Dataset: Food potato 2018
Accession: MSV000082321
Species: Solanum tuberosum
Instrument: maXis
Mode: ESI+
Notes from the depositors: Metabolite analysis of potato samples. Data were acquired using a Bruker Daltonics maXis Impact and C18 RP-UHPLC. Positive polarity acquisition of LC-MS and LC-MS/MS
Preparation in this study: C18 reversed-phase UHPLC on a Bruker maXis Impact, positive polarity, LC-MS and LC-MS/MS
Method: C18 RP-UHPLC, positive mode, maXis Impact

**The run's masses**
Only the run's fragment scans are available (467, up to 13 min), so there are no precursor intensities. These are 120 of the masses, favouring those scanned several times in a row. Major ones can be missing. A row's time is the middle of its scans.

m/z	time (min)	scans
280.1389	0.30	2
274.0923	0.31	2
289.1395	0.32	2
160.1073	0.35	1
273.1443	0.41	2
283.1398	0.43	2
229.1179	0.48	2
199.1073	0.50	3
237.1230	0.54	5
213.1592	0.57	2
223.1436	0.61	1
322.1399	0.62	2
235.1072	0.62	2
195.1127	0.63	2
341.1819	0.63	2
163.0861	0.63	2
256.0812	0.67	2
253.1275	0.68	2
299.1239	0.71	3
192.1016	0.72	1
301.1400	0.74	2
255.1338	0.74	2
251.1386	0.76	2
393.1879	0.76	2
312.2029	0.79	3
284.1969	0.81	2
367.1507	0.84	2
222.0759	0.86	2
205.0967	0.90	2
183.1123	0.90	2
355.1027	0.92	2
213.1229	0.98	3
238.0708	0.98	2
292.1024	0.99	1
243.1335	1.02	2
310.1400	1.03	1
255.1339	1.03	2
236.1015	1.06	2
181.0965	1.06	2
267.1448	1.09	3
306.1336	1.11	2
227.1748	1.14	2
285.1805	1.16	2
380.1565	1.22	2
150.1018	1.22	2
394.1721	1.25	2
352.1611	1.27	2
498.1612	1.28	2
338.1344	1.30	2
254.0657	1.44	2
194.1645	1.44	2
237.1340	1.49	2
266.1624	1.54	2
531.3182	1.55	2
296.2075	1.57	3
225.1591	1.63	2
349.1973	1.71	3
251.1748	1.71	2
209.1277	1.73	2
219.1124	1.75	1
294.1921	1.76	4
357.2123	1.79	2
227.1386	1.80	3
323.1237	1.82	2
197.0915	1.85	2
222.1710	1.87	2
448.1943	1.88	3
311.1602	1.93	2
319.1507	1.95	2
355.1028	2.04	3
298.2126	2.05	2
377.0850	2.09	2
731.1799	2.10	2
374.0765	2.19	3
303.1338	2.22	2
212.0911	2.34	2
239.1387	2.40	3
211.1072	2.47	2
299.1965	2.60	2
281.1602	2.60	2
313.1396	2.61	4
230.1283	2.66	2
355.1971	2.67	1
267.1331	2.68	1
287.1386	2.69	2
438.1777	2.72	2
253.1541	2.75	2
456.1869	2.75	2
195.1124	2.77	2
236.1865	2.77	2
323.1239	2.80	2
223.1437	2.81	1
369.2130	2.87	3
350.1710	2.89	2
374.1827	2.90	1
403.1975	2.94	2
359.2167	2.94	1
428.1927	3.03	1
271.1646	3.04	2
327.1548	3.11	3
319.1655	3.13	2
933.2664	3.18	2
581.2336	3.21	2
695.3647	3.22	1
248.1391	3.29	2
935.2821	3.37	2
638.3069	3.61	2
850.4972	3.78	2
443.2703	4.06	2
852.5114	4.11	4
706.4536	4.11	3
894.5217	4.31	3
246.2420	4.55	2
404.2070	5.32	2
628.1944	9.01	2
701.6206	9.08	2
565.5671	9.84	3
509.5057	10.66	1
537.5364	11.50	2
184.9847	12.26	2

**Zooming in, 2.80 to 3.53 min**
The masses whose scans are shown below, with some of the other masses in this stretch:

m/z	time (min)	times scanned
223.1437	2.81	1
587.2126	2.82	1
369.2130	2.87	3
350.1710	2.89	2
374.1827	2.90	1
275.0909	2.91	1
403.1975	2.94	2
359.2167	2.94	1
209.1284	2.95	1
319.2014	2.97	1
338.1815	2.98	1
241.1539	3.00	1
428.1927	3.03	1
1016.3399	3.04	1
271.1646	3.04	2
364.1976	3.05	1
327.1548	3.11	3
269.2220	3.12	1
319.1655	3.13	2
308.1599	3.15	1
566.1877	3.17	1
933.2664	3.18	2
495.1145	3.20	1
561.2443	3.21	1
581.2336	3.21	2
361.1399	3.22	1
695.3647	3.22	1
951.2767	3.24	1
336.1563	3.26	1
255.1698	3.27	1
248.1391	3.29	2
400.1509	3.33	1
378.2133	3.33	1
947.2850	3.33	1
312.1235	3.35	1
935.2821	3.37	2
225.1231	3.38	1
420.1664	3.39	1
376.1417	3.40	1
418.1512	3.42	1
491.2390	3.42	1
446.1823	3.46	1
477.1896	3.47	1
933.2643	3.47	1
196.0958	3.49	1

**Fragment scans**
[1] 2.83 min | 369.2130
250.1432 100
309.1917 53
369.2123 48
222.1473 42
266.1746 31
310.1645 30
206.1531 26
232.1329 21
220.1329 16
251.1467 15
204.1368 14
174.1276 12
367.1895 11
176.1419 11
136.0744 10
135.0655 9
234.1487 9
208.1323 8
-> Precursor loses C2H4O2 to 309.1917. By mass alone: 174.1276 C12H16N+. Tentative formulas, best first: C17H29N4O5+, score 0.16.

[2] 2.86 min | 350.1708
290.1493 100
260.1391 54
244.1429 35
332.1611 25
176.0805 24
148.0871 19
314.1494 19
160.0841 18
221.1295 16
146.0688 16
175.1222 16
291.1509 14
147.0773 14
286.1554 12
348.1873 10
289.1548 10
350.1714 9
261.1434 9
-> Ion C17H24N3O5+, likely [M+H]+ of C17H23N3O5; structure open.
Peaks: 148.0871 C8H10N3+; 175.1222 C11H15N2+ loss of C6H9NO5; 176.0805 C9H10N3O+ loss of C8H14O4; 244.1429 C14H18N3O+ loss of C3H6O4; 260.1391 C14H18N3O2+ loss of C3H6O3; 286.1554 C16H20N3O2+ loss of CH2O2 + H2O; 289.1548 C16H21N2O3+ loss of CH3NO2; 290.1493 C15H20N3O3+ loss of C2H4O2; 314.1494 C17H20N3O3+ loss of 2 H2O; 332.1611 C17H22N3O4+ loss of H2O; 350.1714 C17H24N3O5+ (precursor)

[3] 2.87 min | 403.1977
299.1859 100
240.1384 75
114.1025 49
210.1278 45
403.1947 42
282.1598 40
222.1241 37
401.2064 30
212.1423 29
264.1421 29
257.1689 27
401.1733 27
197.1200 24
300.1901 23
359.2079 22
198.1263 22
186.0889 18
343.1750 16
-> Precursor loses CO2 to 359.2079, C2H4O2 to 343.1750. Tentative formulas, best first: C20H27N4O5+, score 0.18.

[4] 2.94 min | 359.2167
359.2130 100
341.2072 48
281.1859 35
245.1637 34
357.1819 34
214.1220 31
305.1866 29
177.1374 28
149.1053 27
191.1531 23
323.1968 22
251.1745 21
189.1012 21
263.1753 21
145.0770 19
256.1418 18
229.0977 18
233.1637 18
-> Ion C17H31N2O6+, likely [M+H]+ of C17H30N2O6; structure open.
Peaks: 149.1053 C9H13N2+; 177.1374 C11H17N2+ loss of C6H14O6; 189.1012 C11H13N2O+; 191.1531 C12H19N2+ loss of C5H12O6; 214.1220 C14H16NO+; 233.1637 C14H21N2O+; 245.1637 C15H21N2O+; 251.1745 C14H23N2O2+ loss of C3H8O4; 256.1418 C12H20N2O4+•; 263.1753 C15H23N2O2+; 281.1859 C15H25N2O3+ loss of C2H6O3; 305.1866 C17H25N2O3+ loss of 3 H2O; 323.1968 C17H27N2O4+ loss of 2 H2O; 341.2072 C17H29N2O5+ loss of H2O; 359.2130 C17H31N2O6+ (precursor)

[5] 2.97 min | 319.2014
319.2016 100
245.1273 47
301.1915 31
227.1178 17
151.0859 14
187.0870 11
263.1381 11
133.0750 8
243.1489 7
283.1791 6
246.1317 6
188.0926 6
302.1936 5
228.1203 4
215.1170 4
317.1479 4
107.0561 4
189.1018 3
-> Ion C18H27N2O3+, likely [M+H]+ of C18H26N2O3; structure open.
Peaks: 133.0750 C8H9N2+ loss of C10H18O3; 151.0859 C8H11N2O+ loss of C10H16O2; 187.0870 C11H11N2O+ loss of C7H16O2; 188.0926 C11H12N2O+•; 189.1018 C11H13N2O+ loss of C7H14O2; 215.1170 C13H15N2O+ loss of C5H12O2; 243.1489 C15H19N2O+ loss of C3H8O2; 245.1273 C14H17N2O2+ loss of C4H10O; 263.1381 C14H19N2O3+ loss of C4H8; 283.1791 C18H23N2O+ loss of 2 H2O; 301.1915 C18H25N2O2+ loss of H2O; 319.2016 C18H27N2O3+ (precursor)

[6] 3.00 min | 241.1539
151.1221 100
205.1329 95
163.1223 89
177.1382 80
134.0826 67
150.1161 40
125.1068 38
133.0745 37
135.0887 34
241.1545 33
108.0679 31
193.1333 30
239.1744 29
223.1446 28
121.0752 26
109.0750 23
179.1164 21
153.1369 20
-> Ion C12H21N2O3+, likely [M+H]+ of C12H20N2O3; structure open.
Peaks: 108.0679 C6H8N2+•; 109.0750 C6H9N2+ loss of C6H12O3; 121.0752 C7H9N2+ loss of C5H12O3; 125.1068 C7H13N2+ loss of C5H8O3; 134.0826 C8H10N2+•; 151.1221 C9H15N2+ loss of C3H6O3; 153.1369 C9H17N2+ loss of C3H4O3; 163.1223 C10H15N2+ loss of C2H6O3; 177.1382 C11H17N2+ loss of CH2O2 + H2O; 179.1164 C10H15N2O+ loss of C2H6O2; 193.1333 C11H17N2O+ loss of CH4O2; 205.1329 C12H17N2O+ loss of 2 H2O; 223.1446 C12H19N2O2+ loss of H2O; 241.1545 C12H21N2O3+ (precursor)

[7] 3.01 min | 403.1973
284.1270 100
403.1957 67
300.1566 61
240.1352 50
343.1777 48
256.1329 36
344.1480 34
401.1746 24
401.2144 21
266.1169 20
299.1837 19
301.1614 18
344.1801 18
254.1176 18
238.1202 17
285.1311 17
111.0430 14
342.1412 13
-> Ion formula probably C20H27N4O5+.
Peaks: 111.0430 C6H7O2+; 254.1176 C16H16NO2+ loss of C4H11N3O3; 256.1329 C16H18NO2+ loss of C4H9N3O3; 266.1169 C17H16NO2+ loss of C3H11N3O3; 284.1270 C17H18NO3+ loss of C3H9N3O2; 300.1566 C18H22NO3+ loss of C2H5N3O2; 342.1412 C18H20N3O4+ loss of C2H7NO; 344.1480 C19H22NO5+ loss of CH5N3; 403.1957 C20H27N4O5+ (precursor)

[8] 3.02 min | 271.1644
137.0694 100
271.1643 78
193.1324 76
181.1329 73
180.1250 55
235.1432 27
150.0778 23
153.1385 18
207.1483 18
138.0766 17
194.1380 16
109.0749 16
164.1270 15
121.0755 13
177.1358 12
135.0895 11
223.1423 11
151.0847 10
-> Ion formula probably C13H23N2O4+. Another ion of the same compound would help confirm this.
Peaks: 109.0749 C6H9N2+ loss of C7H14O4; 121.0755 C7H9N2+ loss of C6H14O4; 137.0694 C7H9N2O+ loss of C6H14O3; 150.0778 C8H10N2O+•; 151.0847 C8H11N2O+ loss of C5H12O3; 153.1385 C9H17N2+ loss of C4H6O4; 164.1270 C7H18NO3+ loss of C6H5NO; 180.1250 C10H16N2O+•; 181.1329 C10H17N2O+ loss of C3H6O3; 193.1324 C11H17N2O+ loss of C2H6O3; 207.1483 C12H19N2O+ loss of CH2O2 + H2O; 223.1423 C12H19N2O2+ loss of CH4O2; 235.1432 C13H19N2O2+ loss of 2 H2O

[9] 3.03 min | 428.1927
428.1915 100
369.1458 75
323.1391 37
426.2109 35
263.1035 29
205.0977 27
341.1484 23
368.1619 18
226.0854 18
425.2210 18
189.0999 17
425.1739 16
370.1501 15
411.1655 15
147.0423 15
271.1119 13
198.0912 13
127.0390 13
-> Precursor loses NH3 to 411.1655. By mass alone: 127.0390 C6H7O3+.

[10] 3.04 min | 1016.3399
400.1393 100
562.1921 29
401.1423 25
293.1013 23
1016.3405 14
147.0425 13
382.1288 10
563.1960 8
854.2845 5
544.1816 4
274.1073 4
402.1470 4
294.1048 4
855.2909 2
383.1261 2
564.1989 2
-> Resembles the [M]+ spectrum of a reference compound (COc1cc(-c2[o+]c3cccc(OC4OC(CO)C(O)C(O)C4O)c3cc2OC2OC(COC3OC(C)C(OC(=O)C=Cc4ccc(O)cc4)C(O)C3O)C(O)C(O)C2O)cc(O)c1O, m/z 917.2710); the precursor differs by +C5H9NO. Ion formula C48H58NO23+. The scaffold is a hypothesis.
Peaks: 147.0425 C9H7O2+; 293.1013 C15H17O6+; 400.1393 C21H22NO7+; 854.2845 C42H48NO18+ loss of C6H10O5; 1016.3405 C48H58NO23+ (precursor)

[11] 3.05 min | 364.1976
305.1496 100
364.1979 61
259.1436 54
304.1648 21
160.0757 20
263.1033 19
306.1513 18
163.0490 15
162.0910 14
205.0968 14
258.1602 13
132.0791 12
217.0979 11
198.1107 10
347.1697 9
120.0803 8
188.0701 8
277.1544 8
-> Ion C17H26N5O4+, likely [M+H]+ of C17H25N5O4; structure open.
Peaks: 120.0803 C8H10N+; 132.0791 C9H10N+; 160.0757 C10H10NO+; 162.0910 C10H12NO+; 163.0490 C8H7N2O2+; 188.0701 C11H10NO2+ loss of C6H16N4O2; 198.1107 C10H16NO3+ loss of C7H10N4O; 205.0968 C11H13N2O2+ loss of C6H13N3O2; 258.1602 C15H20N3O+ loss of C2H6N2O3; 259.1436 C15H19N2O2+ loss of C2H7N3O2; 263.1033 C16H13N3O+•; 277.1544 C15H21N2O3+ loss of C2H5N3O; 304.1648 C16H22N3O3+ loss of CH4N2O; 305.1496 C16H21N2O4+ loss of CH5N3; 347.1697 C17H23N4O4+ loss of NH3; 364.1979 C17H26N5O4+ (precursor)

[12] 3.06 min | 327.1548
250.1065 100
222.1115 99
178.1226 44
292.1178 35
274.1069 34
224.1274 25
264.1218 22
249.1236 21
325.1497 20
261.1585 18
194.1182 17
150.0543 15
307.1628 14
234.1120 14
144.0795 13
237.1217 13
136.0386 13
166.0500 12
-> Ion C15H23N2O6+, likely [M+H]+ of C15H22N2O6; structure open.
Peaks: 136.0386 C7H6NO2+ loss of C8H17NO4; 144.0795 C10H10N+ loss of C5H13NO6; 150.0543 C8H8NO2+ loss of C7H15NO4; 166.0500 C8H8NO3+ loss of C7H15NO3; 178.1226 C11H16NO+ loss of C4H7NO5; 222.1115 C12H16NO3+ loss of C3H7NO3; 224.1274 C12H18NO3+ loss of C3H5NO3; 234.1120 C13H16NO3+ loss of C2H7NO3; 237.1217 C12H17N2O3+ loss of C3H6O3; 249.1236 C13H17N2O3+ loss of C2H6O3; 250.1065 C13H16NO4+ loss of C2H7NO2; 264.1218 C14H18NO4+ loss of CH5NO2; 274.1069 C15H16NO4+ loss of 2 H2O + NH3; 292.1178 C15H18NO5+ loss of H2O + NH3

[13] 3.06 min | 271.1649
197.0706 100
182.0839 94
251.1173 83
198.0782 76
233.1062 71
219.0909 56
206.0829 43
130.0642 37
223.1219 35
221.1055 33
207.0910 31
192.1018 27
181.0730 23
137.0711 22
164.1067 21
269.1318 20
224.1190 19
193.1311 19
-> By mass alone: 164.1067 C10H14NO+.

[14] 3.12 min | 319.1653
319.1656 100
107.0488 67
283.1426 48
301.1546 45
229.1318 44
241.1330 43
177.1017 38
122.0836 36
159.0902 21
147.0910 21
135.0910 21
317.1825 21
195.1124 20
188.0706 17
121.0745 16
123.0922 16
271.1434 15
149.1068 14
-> Ion C17H23N2O4+, likely [M+H]+ of C17H22N2O4; structure open.
Peaks: 107.0488 C7H7O+; 121.0745 C7H9N2+ loss of C10H14O4; 122.0836 C7H10N2+•; 135.0910 C8H11N2+ loss of C9H12O4; 149.1068 C9H13N2+ loss of C8H10O4; 159.0902 C10H11N2+ loss of C7H12O4; 177.1017 C10H13N2O+ loss of C7H10O3; 188.0706 C11H10NO2+ loss of C6H13NO2; 195.1124 C10H15N2O2+ loss of C7H8O2; 229.1318 C14H17N2O+ loss of C3H6O3; 241.1330 C15H17N2O+ loss of C2H6O3; 271.1434 C16H19N2O2+ loss of CH4O2; 283.1426 C17H19N2O2+ loss of 2 H2O; 301.1546 C17H21N2O3+ loss of H2O; 319.1656 C17H23N2O4+ (precursor)

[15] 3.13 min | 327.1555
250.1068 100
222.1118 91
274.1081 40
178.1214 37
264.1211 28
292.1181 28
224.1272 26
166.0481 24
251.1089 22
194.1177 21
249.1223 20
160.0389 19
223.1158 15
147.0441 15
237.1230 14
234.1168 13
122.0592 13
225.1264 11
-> Ion C15H23N2O6+, likely [M+H]+ of C15H22N2O6; structure open.
Peaks: 122.0592 C7H8NO+; 147.0441 C9H7O2+ loss of C6H16N2O4; 160.0389 C9H6NO2+; 166.0481 C8H8NO3+ loss of C7H15NO3; 178.1214 C11H16NO+ loss of C4H7NO5; 194.1177 C11H16NO2+ loss of C4H7NO4; 222.1118 C12H16NO3+ loss of C3H7NO3; 224.1272 C12H18NO3+ loss of C3H5NO3; 237.1230 C12H17N2O3+ loss of C3H6O3; 249.1223 C13H17N2O3+ loss of C2H6O3; 250.1068 C13H16NO4+ loss of C2H7NO2; 264.1211 C14H18NO4+ loss of CH5NO2; 292.1181 C15H18NO5+ loss of H2O + NH3

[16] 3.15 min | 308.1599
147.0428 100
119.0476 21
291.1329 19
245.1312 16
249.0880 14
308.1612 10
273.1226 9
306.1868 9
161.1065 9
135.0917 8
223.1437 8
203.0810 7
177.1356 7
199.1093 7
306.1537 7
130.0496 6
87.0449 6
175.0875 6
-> Ion formula probably C15H22N3O4+.
Peaks: 119.0476 C8H7O+ loss of C7H15N3O3; 130.0496 C5H8NO3+ loss of C10H14N2O; 135.0917 C8H11N2+ loss of C7H11NO4; 147.0428 C9H7O2+ loss of C6H15N3O2; 161.1065 C10H13N2+ loss of C5H9NO4; 203.0810 C11H11N2O2+ loss of C4H11NO2; 223.1437 C12H19N2O2+ loss of C3H3NO2; 273.1226 C15H17N2O3+ loss of H2O + NH3; 291.1329 C15H19N2O4+ loss of NH3; 308.1612 C15H22N3O4+ (precursor)

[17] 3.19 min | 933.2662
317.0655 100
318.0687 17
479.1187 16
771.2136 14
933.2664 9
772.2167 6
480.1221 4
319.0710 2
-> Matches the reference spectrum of Petunidin-3-coumaroyl rutinoside-5-glucoside. Formula C43H49O23, ion [M]+, structure COc1cc(-c2[o+]c3cc(O)cc(OC4OC(CO)C(O)C(O)C4O)c3cc2OC2OC(COC3OC(C)C(OC(=O)C=Cc4ccc(O)cc4)C(O)C3O)C(O)C(O)C2O)cc(O)c1O. Isomers are not excluded.
Peaks: 317.0655 C16H13O7+; 933.2664 C43H49O23+ (precursor)

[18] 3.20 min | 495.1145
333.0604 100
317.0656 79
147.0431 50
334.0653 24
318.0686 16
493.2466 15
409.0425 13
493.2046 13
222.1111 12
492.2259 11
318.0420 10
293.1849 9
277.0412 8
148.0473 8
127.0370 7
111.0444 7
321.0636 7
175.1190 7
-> Ion C22H23O13+, likely [M+H]+ of C22H22O13; structure open.
Peaks: 111.0444 C6H7O2+; 147.0431 C9H7O2+; 317.0656 C16H13O7+ loss of C6H10O6; 333.0604 C16H13O8+ loss of C6H10O5

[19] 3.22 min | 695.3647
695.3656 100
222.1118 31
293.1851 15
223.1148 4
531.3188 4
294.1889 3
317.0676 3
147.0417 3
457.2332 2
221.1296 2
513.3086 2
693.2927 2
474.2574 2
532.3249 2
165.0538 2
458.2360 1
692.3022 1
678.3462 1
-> Ion C37H51N4O9+, likely [M+H]+ of C37H50N4O9; structure open.
Ranked candidates for C37H50N4O9 [M+H]+: NCCCN(CCCCN(CCCNC(=O)CCc1ccc(O)c(O)c1)C(=O)CCc1ccc(O)c(O)c1)C(=O)CCc1ccc(O)c(O)c1 (19%); O=C(CCc1ccc(O)c(O)c1)NCCCNCCCCN(CCCNC(=O)CCc1ccc(O)c(O)c1)C(=O)CCc1ccc(O)c(O)c1 (in silico) (19%); something else (62%)
Peaks: 165.0538 C9H9O3+; 222.1118 C12H16NO3+; 293.1851 C16H25N2O3+; 458.2360 C22H36NO9+; 474.2574 C25H36N3O6+; 513.3086 C33H41N2O3+ loss of C4H10N2O6; 695.3656 C37H51N4O9+ (precursor)

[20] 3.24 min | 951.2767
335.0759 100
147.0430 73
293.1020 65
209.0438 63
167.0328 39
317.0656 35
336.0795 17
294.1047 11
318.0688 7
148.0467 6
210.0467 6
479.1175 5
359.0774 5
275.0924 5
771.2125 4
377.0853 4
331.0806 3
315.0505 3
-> Ion C43H51O24+, likely [M+H]+ of C43H50O24; structure open.
Peaks: 147.0430 C9H7O2+; 167.0328 C8H7O4+; 209.0438 C10H9O5+; 293.1020 C15H17O6+; 317.0656 C16H13O7+; 335.0759 C16H15O8+; 479.1175 C22H23O12+

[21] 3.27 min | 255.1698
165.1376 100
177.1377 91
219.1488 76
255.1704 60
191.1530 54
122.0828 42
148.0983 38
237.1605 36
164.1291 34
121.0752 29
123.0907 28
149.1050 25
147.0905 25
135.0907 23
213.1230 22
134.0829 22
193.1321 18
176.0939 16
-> Ion C13H23N2O3+, likely [M+H]+ of C13H22N2O3; structure open.
Peaks: 121.0752 C7H9N2+ loss of C6H14O3; 122.0828 C7H10N2+•; 123.0907 C7H11N2+ loss of C6H12O3; 134.0829 C8H10N2+•; 135.0907 C8H11N2+ loss of C5H12O3; 148.0983 C9H12N2+•; 164.1291 C10H16N2+•; 165.1376 C10H17N2+ loss of C3H6O3; 176.0939 C10H12N2O+•; 177.1377 C11H17N2+ loss of C2H6O3; 191.1530 C12H19N2+ loss of CH2O2 + H2O; 193.1321 C11H17N2O+ loss of C2H6O2; 213.1230 C10H17N2O3+ loss of C3H6; 219.1488 C13H19N2O+ loss of 2 H2O; 255.1704 C13H23N2O3+ (precursor)

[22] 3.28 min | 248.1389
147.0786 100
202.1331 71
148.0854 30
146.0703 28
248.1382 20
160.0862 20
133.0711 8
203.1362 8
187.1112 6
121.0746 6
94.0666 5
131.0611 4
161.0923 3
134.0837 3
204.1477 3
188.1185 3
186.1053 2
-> Ion C13H18N3O2+, likely [M+H]+ of C13H17N3O2; structure open.
Peaks: 121.0746 C7H9N2+ loss of C6H9NO2; 146.0703 C8H8N3+ loss of C5H10O2; 148.0854 C8H10N3+ loss of C5H8O2; 160.0862 C9H10N3+ loss of C4H8O2; 202.1331 C12H16N3+ loss of CH2O2; 248.1382 C13H18N3O2+ (precursor)

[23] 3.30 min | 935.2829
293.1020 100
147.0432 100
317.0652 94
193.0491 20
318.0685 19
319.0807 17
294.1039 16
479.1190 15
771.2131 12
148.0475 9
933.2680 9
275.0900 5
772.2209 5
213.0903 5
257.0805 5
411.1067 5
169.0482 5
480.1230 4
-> Ion formula probably C43H51O23+.
Peaks: 147.0432 C9H7O2+; 169.0482 C8H9O4+; 193.0491 C10H9O4+; 213.0903 C14H13O2+; 257.0805 C15H13O4+; 275.0900 C15H15O5+; 293.1020 C15H17O6+; 317.0652 C16H13O7+; 319.0807 C16H15O7+; 411.1067 C22H19O8+

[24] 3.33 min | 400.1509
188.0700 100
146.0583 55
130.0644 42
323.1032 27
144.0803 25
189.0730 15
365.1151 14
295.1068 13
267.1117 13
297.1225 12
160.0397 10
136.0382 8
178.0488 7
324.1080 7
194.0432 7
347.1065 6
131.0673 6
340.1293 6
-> Ion C20H22N3O6+, likely [M+H]+ of C20H21N3O6; structure open.
Peaks: 130.0644 C9H8N+; 136.0382 C7H6NO2+; 144.0803 C10H10N+; 146.0583 C9H8NO+; 178.0488 C9H8NO3+; 188.0700 C11H10NO2+; 194.0432 C9H8NO4+; 267.1117 C16H15N2O2+ loss of C4H7NO4; 295.1068 C17H15N2O3+ loss of C3H7NO3; 297.1225 C17H17N2O3+ loss of C3H5NO3; 323.1032 C18H15N2O4+ loss of C2H7NO2

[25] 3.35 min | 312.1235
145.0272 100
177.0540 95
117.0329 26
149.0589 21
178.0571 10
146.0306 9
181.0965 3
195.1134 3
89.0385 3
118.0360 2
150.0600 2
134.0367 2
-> Ion formula C18H18NO4+; adduct and structure open.
Peaks: 117.0329 C8H5O+ loss of C10H13NO3; 145.0272 C9H5O2+ loss of C9H13NO2; 149.0589 C9H9O2+ loss of C9H9NO2; 177.0540 C10H9O3+ loss of C8H9NO

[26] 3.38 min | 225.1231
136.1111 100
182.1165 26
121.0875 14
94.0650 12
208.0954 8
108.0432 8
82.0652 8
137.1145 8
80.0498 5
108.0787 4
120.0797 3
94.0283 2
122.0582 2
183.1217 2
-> Ion C11H17N2O3+, likely [M+H]+ of C11H16N2O3; structure open.
Peaks: 80.0498 C5H6N+ loss of C6H11NO3; 82.0652 C5H8N+ loss of C6H9NO3; 94.0650 C6H8N+ loss of C5H9NO3; 108.0432 C6H6NO+ loss of C5H11NO2; 121.0875 C8H11N+•; 136.1111 C9H14N+ loss of C2H3NO3; 182.1165 C10H16NO2+ loss of HNCO; 208.0954 C11H14NO3+ loss of NH3

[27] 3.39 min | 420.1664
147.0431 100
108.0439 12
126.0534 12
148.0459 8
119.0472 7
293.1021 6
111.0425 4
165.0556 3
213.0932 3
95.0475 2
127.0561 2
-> Ion formula probably C21H26NO8+.
Peaks: 108.0439 C6H6NO+; 126.0534 C6H8NO2+; 147.0431 C9H7O2+; 293.1021 C15H17O6+ loss of C6H9NO2

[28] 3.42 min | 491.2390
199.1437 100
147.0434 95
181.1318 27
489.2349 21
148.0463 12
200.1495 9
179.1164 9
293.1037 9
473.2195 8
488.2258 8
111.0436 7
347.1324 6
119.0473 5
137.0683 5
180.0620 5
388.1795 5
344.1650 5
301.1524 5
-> Ion formula probably C25H35N2O8+.
Peaks: 111.0436 C6H7O2+; 147.0434 C9H7O2+; 179.1164 C10H15N2O+; 181.1318 C10H17N2O+; 199.1437 C10H19N2O2+; 301.1524 C17H21N2O3+ loss of C8H14O5; 344.1650 C23H22NO2+

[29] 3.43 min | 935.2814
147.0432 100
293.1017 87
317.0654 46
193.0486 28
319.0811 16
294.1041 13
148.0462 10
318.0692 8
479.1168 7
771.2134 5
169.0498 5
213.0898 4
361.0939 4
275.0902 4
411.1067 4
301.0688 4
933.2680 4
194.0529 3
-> Ion formula probably C43H51O23+.
Peaks: 147.0432 C9H7O2+; 169.0498 C8H9O4+; 193.0486 C10H9O4+; 213.0898 C14H13O2+; 293.1017 C15H17O6+; 317.0654 C16H13O7+; 319.0811 C16H15O7+; 479.1168 C22H23O12+

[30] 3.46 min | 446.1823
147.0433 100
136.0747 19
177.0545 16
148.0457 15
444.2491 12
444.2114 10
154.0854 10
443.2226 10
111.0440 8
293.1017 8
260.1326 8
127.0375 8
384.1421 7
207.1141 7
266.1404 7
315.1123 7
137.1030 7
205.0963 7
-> By mass alone: 111.0440 C6H7O2+.

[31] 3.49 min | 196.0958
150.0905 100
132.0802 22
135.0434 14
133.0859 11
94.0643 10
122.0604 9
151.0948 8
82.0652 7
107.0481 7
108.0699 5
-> Ion C10H14NO3+, likely [M+H]+ of C10H13NO3; structure open.
Peaks: 82.0652 C5H8N+ loss of C5H6O3; 94.0643 C6H8N+ loss of C4H6O3; 107.0481 C7H7O+ loss of C3H7NO2; 122.0604 C7H8NO+ loss of C3H6O2; 132.0802 C9H10N+ loss of CH2O2 + H2O; 135.0434 C8H7O2+ loss of C2H7NO; 150.0905 C9H12NO+ loss of CH2O2

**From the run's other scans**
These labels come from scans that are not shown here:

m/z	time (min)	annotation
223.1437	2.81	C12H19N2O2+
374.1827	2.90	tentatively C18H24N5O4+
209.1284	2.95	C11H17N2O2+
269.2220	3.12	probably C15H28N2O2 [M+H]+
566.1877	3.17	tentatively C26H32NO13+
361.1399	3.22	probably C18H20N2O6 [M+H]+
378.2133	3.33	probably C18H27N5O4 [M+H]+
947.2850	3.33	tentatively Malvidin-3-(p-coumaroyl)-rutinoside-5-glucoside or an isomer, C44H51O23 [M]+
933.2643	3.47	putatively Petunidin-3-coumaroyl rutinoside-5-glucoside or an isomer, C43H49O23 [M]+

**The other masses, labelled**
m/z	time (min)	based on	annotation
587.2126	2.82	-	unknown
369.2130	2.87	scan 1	unknown
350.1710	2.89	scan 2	probably C17H23N3O5 [M+H]+
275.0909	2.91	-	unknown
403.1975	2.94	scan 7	tentatively C20H27N4O5+
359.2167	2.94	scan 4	probably C17H30N2O6 [M+H]+
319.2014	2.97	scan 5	probably C18H26N2O3 [M+H]+
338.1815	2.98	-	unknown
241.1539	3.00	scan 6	probably C12H20N2O3 [M+H]+
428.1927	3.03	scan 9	unknown
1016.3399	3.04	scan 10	C48H58NO23+
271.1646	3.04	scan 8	tentatively C13H23N2O4+
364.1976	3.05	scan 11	probably C17H25N5O4 [M+H]+
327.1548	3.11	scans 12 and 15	probably C15H22N2O6 [M+H]+
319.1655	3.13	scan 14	probably C17H22N2O4 [M+H]+
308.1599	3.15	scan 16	tentatively C15H22N3O4+
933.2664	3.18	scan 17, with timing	putatively Petunidin-3-coumaroyl rutinoside-5-glucoside or an isomer, C43H49O23 [M]+, though it may just be [M+H-H2O]+ of the molecule that gives 951.2767 (C43H50O24)
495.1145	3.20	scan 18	probably C22H22O13 [M+H]+
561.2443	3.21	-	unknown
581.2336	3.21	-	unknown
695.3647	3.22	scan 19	probably C37H50N4O9 [M+H]+
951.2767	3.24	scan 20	probably C43H50O24 [M+H]+
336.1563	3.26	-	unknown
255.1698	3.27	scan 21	probably C13H22N2O3 [M+H]+
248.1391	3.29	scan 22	probably C13H17N3O2 [M+H]+
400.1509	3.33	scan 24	probably C20H21N3O6 [M+H]+
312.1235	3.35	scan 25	C18H18NO4+
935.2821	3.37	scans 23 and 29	tentatively C43H51O23+
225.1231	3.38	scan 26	probably C11H16N2O3 [M+H]+
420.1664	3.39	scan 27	tentatively C21H26NO8+
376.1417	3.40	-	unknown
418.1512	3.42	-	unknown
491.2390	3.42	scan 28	tentatively C25H35N2O8+
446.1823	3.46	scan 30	unknown
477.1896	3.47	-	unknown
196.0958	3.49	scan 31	probably C10H13NO3 [M+H]+